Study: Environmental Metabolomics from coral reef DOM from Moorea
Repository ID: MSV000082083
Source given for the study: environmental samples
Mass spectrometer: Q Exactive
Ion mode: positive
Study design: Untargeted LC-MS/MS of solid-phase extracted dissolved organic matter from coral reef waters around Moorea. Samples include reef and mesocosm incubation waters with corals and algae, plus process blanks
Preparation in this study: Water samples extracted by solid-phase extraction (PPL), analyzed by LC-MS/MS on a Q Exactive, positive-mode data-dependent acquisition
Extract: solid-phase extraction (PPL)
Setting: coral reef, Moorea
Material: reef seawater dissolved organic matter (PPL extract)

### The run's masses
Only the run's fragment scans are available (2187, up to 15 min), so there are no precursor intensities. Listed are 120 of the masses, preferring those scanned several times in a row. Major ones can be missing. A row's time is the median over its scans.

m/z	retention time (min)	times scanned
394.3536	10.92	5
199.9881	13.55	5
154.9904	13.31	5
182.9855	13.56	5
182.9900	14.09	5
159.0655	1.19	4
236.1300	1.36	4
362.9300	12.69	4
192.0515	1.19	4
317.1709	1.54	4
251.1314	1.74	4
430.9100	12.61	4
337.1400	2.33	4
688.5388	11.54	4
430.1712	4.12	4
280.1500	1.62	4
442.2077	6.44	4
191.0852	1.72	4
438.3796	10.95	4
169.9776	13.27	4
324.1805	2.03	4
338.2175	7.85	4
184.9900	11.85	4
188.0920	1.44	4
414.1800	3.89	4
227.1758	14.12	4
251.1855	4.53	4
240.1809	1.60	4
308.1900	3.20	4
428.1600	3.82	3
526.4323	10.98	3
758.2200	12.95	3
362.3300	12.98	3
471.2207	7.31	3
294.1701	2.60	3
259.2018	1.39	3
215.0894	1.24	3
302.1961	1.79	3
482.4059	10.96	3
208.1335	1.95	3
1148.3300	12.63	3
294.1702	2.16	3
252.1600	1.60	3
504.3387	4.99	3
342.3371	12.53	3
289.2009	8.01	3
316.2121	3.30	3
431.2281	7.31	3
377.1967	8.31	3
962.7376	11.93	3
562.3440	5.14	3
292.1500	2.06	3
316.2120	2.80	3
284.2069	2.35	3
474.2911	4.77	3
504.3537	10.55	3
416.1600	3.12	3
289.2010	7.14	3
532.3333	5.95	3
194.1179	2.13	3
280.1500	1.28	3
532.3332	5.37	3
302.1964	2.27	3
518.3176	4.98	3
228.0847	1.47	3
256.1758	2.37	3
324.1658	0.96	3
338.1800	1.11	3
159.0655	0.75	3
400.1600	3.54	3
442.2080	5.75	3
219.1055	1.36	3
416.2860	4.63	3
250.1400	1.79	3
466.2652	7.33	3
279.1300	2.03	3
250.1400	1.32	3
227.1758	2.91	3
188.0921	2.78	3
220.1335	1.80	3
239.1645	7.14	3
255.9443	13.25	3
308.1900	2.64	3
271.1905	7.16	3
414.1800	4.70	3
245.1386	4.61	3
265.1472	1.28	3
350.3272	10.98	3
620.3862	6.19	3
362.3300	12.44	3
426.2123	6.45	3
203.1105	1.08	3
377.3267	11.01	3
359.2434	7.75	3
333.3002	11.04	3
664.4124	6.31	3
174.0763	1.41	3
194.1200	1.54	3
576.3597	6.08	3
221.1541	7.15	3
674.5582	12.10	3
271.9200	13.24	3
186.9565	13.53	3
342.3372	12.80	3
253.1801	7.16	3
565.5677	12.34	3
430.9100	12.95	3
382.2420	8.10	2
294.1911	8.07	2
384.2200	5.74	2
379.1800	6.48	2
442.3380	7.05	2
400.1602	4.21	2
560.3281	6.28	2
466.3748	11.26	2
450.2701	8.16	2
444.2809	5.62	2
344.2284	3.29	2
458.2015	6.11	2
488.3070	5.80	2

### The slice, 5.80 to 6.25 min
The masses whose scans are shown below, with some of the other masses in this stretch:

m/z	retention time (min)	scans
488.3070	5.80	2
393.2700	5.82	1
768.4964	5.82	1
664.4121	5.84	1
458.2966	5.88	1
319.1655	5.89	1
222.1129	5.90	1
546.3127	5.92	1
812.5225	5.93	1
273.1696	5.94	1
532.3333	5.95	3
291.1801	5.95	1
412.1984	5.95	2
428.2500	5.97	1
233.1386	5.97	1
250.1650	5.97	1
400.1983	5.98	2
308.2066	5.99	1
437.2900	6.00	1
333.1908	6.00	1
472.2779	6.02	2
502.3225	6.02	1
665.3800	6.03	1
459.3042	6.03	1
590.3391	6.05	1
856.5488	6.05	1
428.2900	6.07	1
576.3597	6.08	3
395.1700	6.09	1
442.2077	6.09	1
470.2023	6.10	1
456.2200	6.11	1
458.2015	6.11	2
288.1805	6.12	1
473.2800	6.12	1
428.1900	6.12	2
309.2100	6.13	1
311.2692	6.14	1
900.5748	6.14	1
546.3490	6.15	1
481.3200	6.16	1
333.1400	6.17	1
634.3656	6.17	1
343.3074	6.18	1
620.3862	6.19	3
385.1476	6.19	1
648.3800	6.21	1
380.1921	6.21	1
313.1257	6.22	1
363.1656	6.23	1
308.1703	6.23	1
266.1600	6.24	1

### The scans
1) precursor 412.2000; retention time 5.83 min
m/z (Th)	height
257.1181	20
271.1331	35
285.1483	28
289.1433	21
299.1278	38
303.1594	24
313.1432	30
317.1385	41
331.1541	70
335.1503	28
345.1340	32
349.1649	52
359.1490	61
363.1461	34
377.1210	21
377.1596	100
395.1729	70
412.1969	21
Losses from the precursor: NH3 to 395.1729.

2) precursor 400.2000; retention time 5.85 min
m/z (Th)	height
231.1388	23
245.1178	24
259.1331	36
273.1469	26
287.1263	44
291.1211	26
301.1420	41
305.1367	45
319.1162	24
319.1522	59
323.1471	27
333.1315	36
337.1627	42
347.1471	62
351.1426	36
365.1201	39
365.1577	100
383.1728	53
Losses from the precursor: NH3 to 383.1728.

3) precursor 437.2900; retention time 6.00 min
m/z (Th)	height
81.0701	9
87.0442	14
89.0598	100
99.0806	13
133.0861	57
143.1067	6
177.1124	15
Tentative composition C25H41O6+. This scan alone may not settle the call. Estimated probability 0.89.
Annotated peaks:
- 81.0701 C6H9+
- 87.0442 C4H7O2+
- 99.0806 C6H11O+
- 143.1067 C8H15O2+

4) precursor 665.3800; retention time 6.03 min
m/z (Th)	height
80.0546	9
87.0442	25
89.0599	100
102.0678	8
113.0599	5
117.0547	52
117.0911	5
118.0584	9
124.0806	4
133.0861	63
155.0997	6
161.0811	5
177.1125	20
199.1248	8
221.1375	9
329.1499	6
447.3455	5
Ion C28H58NO16+, likely [M+NH4]+ of C28H54O16; structure open. Estimated probability 0.88. Likely class: Carboxylic acids and derivatives. What was isolated is the M+1 isotope of that ion.

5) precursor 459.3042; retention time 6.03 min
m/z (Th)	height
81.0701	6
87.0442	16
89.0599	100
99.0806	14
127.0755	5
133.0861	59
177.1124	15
Small ions: 133.0861 C6H13O3+, 99.0806 C6H11O+, 89.0599 C4H9O2+, 87.0442 C4H7O2+, 81.0701 C6H9+.

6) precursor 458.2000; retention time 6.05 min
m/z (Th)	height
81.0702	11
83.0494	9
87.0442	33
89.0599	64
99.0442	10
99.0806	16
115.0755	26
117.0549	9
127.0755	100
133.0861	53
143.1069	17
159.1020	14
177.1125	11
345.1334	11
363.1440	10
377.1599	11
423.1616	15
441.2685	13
Small ions: 159.1020 C8H15O3+, 143.1069 C8H15O2+, 133.0861 C6H13O3+, 127.0755 C7H11O2+, 117.0549 C5H9O3+, 115.0755 C6H11O2+, 99.0806 C6H11O+, 99.0442 C5H7O2+, 89.0599 C4H9O2+, 87.0442 C4H7O2+, 83.0494 C5H7O+, 81.0702 C6H9+.

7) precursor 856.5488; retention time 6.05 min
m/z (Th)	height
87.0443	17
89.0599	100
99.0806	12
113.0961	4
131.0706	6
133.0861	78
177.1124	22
Tentative composition C38H82NO19+. Estimated probability 0.66.
Annotated peaks:
- 87.0443 C4H7O2+
- 89.0599 C4H9O2+
- 99.0806 C6H11O+
- 113.0961 C7H13O+
- 131.0706 C6H11O3+
- 133.0861 C6H13O3+
- 177.1124 C8H17O4+
Chance of each structure for C38H78O19 [M+NH4]+:
- CCC(CO)(COCCOCCOCCOCCOCCOCCOCCOCCO)COCCOCCOCCOCCOCCOCCOCCOCCO (in silico): 0.08
- OCCOCCOCCOCCOCCOCCOCCOCCOCCCCOCCOCCOCCOCCOCCOCCOCCOCCOCCO: 0.04
- something else: 0.88

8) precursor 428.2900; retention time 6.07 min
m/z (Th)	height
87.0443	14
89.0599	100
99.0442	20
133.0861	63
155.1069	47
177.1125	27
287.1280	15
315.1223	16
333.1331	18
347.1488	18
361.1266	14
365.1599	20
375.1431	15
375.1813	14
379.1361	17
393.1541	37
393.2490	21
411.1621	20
Small ions: 155.1069 C9H15O2+, 133.0861 C6H13O3+, 99.0442 C5H7O2+, 89.0599 C4H9O2+, 87.0443 C4H7O2+.

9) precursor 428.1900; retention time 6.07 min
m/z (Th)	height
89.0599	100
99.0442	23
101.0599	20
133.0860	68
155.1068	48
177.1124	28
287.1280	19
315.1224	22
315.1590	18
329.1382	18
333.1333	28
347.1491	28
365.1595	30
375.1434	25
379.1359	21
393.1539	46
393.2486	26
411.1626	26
Losses from the precursor: NH3 to 411.1626, H2O + NH3 to 393.1539. Small ions: 155.1068 C9H15O2+, 133.0860 C6H13O3+, 101.0599 C5H9O2+, 99.0442 C5H7O2+, 89.0599 C4H9O2+.

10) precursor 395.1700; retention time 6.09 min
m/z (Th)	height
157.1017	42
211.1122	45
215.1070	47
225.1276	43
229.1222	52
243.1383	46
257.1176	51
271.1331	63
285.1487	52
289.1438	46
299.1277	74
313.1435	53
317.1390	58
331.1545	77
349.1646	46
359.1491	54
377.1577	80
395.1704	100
Ion C20H27O8+, likely [M+H]+ of C20H26O8; structure open. Estimated probability 0.96.
Annotated peaks:
- 157.1017 C12H13+
- 211.1122 C15H15O+
- 215.1070 C14H15O2+
- 225.1276 C16H17O+
- 229.1222 C15H17O2+
- 243.1383 C16H19O2+
- 257.1176 C16H17O3+
- 271.1331 C17H19O3+
- 285.1487 C18H21O3+
- 289.1438 C17H21O4+
- 299.1277 C18H19O4+
- 313.1435 C19H21O4+
- 317.1390 C18H21O5+ (C2H6O3 lost)
- 331.1545 C19H23O5+ (CH2O2 + H2O lost)
- 349.1646 C19H25O6+ (CH2O2 lost)
- 359.1491 C20H23O6+ (2 H2O lost)
- 395.1704 C20H27O8+ precursor

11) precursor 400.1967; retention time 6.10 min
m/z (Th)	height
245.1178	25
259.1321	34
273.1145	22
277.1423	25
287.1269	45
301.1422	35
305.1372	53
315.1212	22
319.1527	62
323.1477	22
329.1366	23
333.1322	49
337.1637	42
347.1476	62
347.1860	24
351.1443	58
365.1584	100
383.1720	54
Ion formula C19H30NO8+; adduct and structure open. This scan alone may not settle the call.

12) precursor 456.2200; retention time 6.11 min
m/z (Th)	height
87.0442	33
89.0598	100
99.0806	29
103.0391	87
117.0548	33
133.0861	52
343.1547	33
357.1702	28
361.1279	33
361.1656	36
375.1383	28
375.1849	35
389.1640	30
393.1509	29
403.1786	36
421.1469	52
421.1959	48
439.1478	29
Small ions: 133.0861 C6H13O3+, 117.0548 C5H9O3+, 103.0391 C4H7O3+, 99.0806 C6H11O+, 89.0598 C4H9O2+, 87.0442 C4H7O2+.

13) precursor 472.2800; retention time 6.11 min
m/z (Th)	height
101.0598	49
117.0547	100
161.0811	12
Small ions: 161.0811 C7H13O4+, 117.0547 C5H9O3+, 101.0598 C5H9O2+. Candidate ion formulas, none certain: C22H44NNaO6P+, score 0.24.

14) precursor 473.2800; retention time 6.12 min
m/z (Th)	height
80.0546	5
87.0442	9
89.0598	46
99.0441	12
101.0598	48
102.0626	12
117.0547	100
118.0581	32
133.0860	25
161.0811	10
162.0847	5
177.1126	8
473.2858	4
Tentative composition C20H42NO11+. What was isolated is the M+1 isotope of that ion. Estimated probability 0.52.

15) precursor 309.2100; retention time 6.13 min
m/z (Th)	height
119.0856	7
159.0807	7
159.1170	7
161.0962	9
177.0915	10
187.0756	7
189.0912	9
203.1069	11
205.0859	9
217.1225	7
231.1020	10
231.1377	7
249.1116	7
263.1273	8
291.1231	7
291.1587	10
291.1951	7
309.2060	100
Probably not a sample metabolite as such: calcium adduct ion, CaC17H33O2+. Estimated probability 0.53.

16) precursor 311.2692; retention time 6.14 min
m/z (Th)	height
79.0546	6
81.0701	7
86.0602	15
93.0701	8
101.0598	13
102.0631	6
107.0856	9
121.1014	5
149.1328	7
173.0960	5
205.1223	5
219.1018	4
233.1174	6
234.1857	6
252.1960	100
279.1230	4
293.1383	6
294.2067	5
Ion formula C18H35N2O2+; adduct and structure open. This scan alone may not settle the call. Estimated probability 0.96.
Annotated peaks:
- 79.0546 C6H7+
- 81.0701 C6H9+
- 86.0602 C4H8NO+
- 93.0701 C7H9+
- 101.0598 C5H9O2+
- 107.0856 C8H11+
- 121.1014 C9H13+
- 149.1328 C11H17+
- 234.1857 C15H24NO+
- 252.1960 C15H26NO2+ (C3H9N lost)

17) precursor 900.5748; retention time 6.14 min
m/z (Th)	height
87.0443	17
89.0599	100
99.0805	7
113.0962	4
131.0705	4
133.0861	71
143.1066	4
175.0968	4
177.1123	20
Tentative composition C40H86NO20+. Estimated probability 0.51.
Annotated peaks:
- 87.0443 C4H7O2+
- 89.0599 C4H9O2+
- 99.0805 C6H11O+
- 113.0962 C7H13O+
- 131.0705 C6H11O3+
- 133.0861 C6H13O3+
- 143.1066 C8H15O2+
- 175.0968 C8H15O4+
- 177.1123 C8H17O4+

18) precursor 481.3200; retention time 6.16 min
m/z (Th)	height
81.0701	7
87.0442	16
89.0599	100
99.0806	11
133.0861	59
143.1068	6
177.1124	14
Small ions: 143.1068 C8H15O2+, 133.0861 C6H13O3+, 99.0806 C6H11O+, 89.0599 C4H9O2+, 87.0442 C4H7O2+, 81.0701 C6H9+. Candidate ion formulas, none certain: C24H49O7S+, score 0.38.

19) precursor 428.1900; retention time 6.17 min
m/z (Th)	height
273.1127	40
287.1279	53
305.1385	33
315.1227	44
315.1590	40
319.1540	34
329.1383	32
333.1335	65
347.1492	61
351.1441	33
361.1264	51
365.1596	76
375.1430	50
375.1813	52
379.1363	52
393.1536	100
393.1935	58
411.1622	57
Ion C20H30NO9+, likely [M+NH4]+ of C20H26O9; structure open. Estimated probability 0.99.
Annotated peaks:
- 287.1279 C17H19O4+
- 305.1385 C17H21O5+
- 315.1227 C18H19O5+
- 315.1590 C19H23O4+
- 319.1540 C18H23O5+
- 329.1383 C19H21O5+
- 333.1335 C18H21O6+
- 347.1492 C19H23O6+
- 351.1441 C18H23O7+ (C2H7NO2 lost)
- 365.1596 C19H25O7+ (CH5NO2 lost)

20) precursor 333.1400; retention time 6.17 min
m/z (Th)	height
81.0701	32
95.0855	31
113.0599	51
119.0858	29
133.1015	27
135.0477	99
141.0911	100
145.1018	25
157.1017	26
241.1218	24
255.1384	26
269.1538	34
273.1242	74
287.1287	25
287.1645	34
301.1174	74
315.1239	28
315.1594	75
Likely metal adduct ion. Estimated probability 0.58.

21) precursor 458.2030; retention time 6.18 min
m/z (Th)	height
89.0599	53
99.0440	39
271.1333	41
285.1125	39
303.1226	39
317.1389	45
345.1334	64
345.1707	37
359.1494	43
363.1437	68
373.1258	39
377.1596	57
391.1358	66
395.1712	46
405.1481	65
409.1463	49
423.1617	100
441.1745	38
Ion C21H32NO10+, likely [M+NH4]+ of C21H28O10; structure open. Estimated probability 0.95.
Annotated peaks:
- 89.0599 C4H9O2+
- 99.0440 C5H7O2+
- 317.1389 C18H21O5+
- 345.1334 C19H21O6+
- 345.1707 C20H25O5+
- 359.1494 C20H23O6+
- 363.1437 C19H23O7+
- 377.1596 C20H25O7+
- 395.1712 C20H27O8+ (CH5NO2 lost)

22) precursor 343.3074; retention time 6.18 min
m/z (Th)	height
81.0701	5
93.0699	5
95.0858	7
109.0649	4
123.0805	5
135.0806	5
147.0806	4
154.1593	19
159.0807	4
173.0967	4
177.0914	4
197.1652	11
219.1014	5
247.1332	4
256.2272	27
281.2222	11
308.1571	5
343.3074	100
Small ions: 154.1593 C10H20N+, 135.0806 C9H11O+, 123.0805 C8H11O+, 109.0649 C7H9O+, 95.0858 C7H11+, 93.0699 C7H9+, 81.0701 C6H9+. Candidate ion formulas, none certain: C18H39N4O2+, score 0.25.

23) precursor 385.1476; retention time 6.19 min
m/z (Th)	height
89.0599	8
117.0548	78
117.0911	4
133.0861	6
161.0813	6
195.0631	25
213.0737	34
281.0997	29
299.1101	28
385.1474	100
[M+Na]+ of C16H26O9; best candidate, uncertain: CC(O)CC(=O)OC(C)CC(=O)OC(C)CC(=O)OC(C)CC(=O)O. Estimated probability 0.56.
Annotated peaks:
- 89.0599 C4H9O2+
- 117.0548 C5H9O3+
- 117.0911 C6H13O2+
- 133.0861 C6H13O3+
- 161.0813 C7H13O4+
- 195.0631 C8H12NaO4+
- 213.0737 C8H14NaO5+
- 281.0997 C12H18NaO6+
- 299.1101 C12H20NaO7+ (C4H6O2 lost)
- 385.1474 C16H26NaO9+ precursor
Chance of each structure for C16H26O9 [M+Na]+:
- CC(O)CC(=O)OC(C)CC(=O)OC(C)CC(=O)OC(C)CC(=O)O: 0.56
- something else: 0.44

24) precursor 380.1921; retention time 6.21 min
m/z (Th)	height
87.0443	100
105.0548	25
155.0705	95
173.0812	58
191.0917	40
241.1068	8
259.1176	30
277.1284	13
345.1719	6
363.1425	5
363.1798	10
Comes out with scan 23, and the two masses fit one molecule, C16H26O9, as [M+Na]+ there and [M+NH4]+ here. [M+NH4]+ of C16H26O9, probably CC(O)CC(=O)OC(C)CC(=O)OC(C)CC(=O)OC(C)CC(=O)O. Estimated probability 0.71.
Annotated peaks:
- 87.0443 C4H7O2+
- 105.0548 C4H9O3+
- 155.0705 C8H11O3+
- 173.0812 C8H13O4+
- 191.0917 C8H15O5+
- 259.1176 C12H19O6+
- 277.1284 C12H21O7+
Chance of each structure for C16H26O9 [M+NH4]+:
- CC(O)CC(=O)OC(C)CC(=O)OC(C)CC(=O)OC(C)CC(=O)O: 0.71
- something else: 0.29

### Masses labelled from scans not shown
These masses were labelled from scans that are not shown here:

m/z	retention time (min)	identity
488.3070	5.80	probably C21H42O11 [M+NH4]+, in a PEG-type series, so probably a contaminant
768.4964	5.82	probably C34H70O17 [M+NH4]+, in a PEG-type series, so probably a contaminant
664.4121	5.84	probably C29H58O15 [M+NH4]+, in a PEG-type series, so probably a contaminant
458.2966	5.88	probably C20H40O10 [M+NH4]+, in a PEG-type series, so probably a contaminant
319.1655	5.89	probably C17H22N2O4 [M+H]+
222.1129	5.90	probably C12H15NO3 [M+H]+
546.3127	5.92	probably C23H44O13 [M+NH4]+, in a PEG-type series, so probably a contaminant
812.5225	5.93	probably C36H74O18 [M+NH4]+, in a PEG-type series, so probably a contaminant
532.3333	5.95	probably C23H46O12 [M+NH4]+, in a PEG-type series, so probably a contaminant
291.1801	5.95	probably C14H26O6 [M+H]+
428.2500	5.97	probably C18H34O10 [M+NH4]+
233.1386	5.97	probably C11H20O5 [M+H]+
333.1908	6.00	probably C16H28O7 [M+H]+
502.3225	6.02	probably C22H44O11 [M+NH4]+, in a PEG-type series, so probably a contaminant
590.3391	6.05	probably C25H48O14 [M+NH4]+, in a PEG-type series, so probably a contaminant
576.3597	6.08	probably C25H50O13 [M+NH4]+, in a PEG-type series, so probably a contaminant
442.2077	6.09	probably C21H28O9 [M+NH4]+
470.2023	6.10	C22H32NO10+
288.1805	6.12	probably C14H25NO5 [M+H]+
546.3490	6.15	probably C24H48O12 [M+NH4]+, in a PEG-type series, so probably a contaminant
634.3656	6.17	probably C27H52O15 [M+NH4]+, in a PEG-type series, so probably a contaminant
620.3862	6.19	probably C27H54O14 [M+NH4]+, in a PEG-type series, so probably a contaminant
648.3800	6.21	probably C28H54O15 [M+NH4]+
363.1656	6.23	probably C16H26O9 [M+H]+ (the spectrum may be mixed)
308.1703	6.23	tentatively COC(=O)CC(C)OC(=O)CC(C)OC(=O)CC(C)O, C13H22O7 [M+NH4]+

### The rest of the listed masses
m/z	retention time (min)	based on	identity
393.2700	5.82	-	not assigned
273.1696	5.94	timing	probably [M+H-H2O]+ of the molecule that gives 291.1801 (C14H26O6)
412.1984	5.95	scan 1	not assigned
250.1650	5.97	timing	probably [M+NH4]+ of the molecule that gives 233.1386 (C11H20O5)
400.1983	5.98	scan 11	probably C19H30NO8+
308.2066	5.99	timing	probably [M+NH4]+ of the molecule that gives 291.1801 (C14H26O6)
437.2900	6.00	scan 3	tentatively C25H41O6+
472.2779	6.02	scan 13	not assigned
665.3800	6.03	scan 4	perhaps an isotope peak of C28H58NO16+
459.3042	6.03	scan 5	not assigned
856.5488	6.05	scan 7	tentatively C38H82NO19+, in a PEG-type series, so probably a contaminant
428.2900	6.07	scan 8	not assigned
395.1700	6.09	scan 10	probably C20H26O8 [M+H]+
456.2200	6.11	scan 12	not assigned
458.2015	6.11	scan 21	probably C21H28O10 [M+NH4]+
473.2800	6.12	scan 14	perhaps an isotope peak of C20H42NO11+
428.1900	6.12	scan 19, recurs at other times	probably C20H26O9 [M+NH4]+ (perhaps background, or a peak's tail)
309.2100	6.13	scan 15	probably a calcium adduct ion
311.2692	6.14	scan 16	probably C18H35N2O2+
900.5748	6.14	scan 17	tentatively C40H86NO20+, in a PEG-type series, so probably a contaminant
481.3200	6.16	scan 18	not assigned
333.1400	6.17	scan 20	probably a metal adduct ion
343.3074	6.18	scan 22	not assigned
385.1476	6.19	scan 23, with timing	probably [M+Na]+ of the molecule that gives 380.1921 (C16H26O9)
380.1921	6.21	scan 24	likely CC(O)CC(=O)OC(C)CC(=O)OC(C)CC(=O)OC(C)CC(=O)O, C16H26O9 [M+NH4]+
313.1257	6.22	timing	probably [M+Na]+ of the molecule that gives 308.1703 (tentatively COC(=O)CC(C)OC(=O)CC(C)OC(=O)CC(C)O)
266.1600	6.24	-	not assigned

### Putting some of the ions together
- At 5.95 min, 3 masses probably come from one molecule, C14H26O6: 291.1801 [M+H]+, 308.2066 [M+NH4]+ and 273.1696 [M+H-H2O]+.
- At 5.97 min, 2 masses probably come from one molecule, C11H20O5: 233.1386 [M+H]+ and 250.1650 [M+NH4]+.
- At 6.21 min, 2 masses probably come from one molecule, likely CC(O)CC(=O)OC(C)CC(=O)OC(C)CC(=O)OC(C)CC(=O)O (C16H26O9): 380.1921 [M+NH4]+ and 385.1476 [M+Na]+.
- At 6.23 min, 2 masses probably come from one molecule, tentatively COC(=O)CC(C)OC(=O)CC(C)OC(=O)CC(C)O (C13H22O7): 308.1703 [M+NH4]+ and 313.1257 [M+Na]+.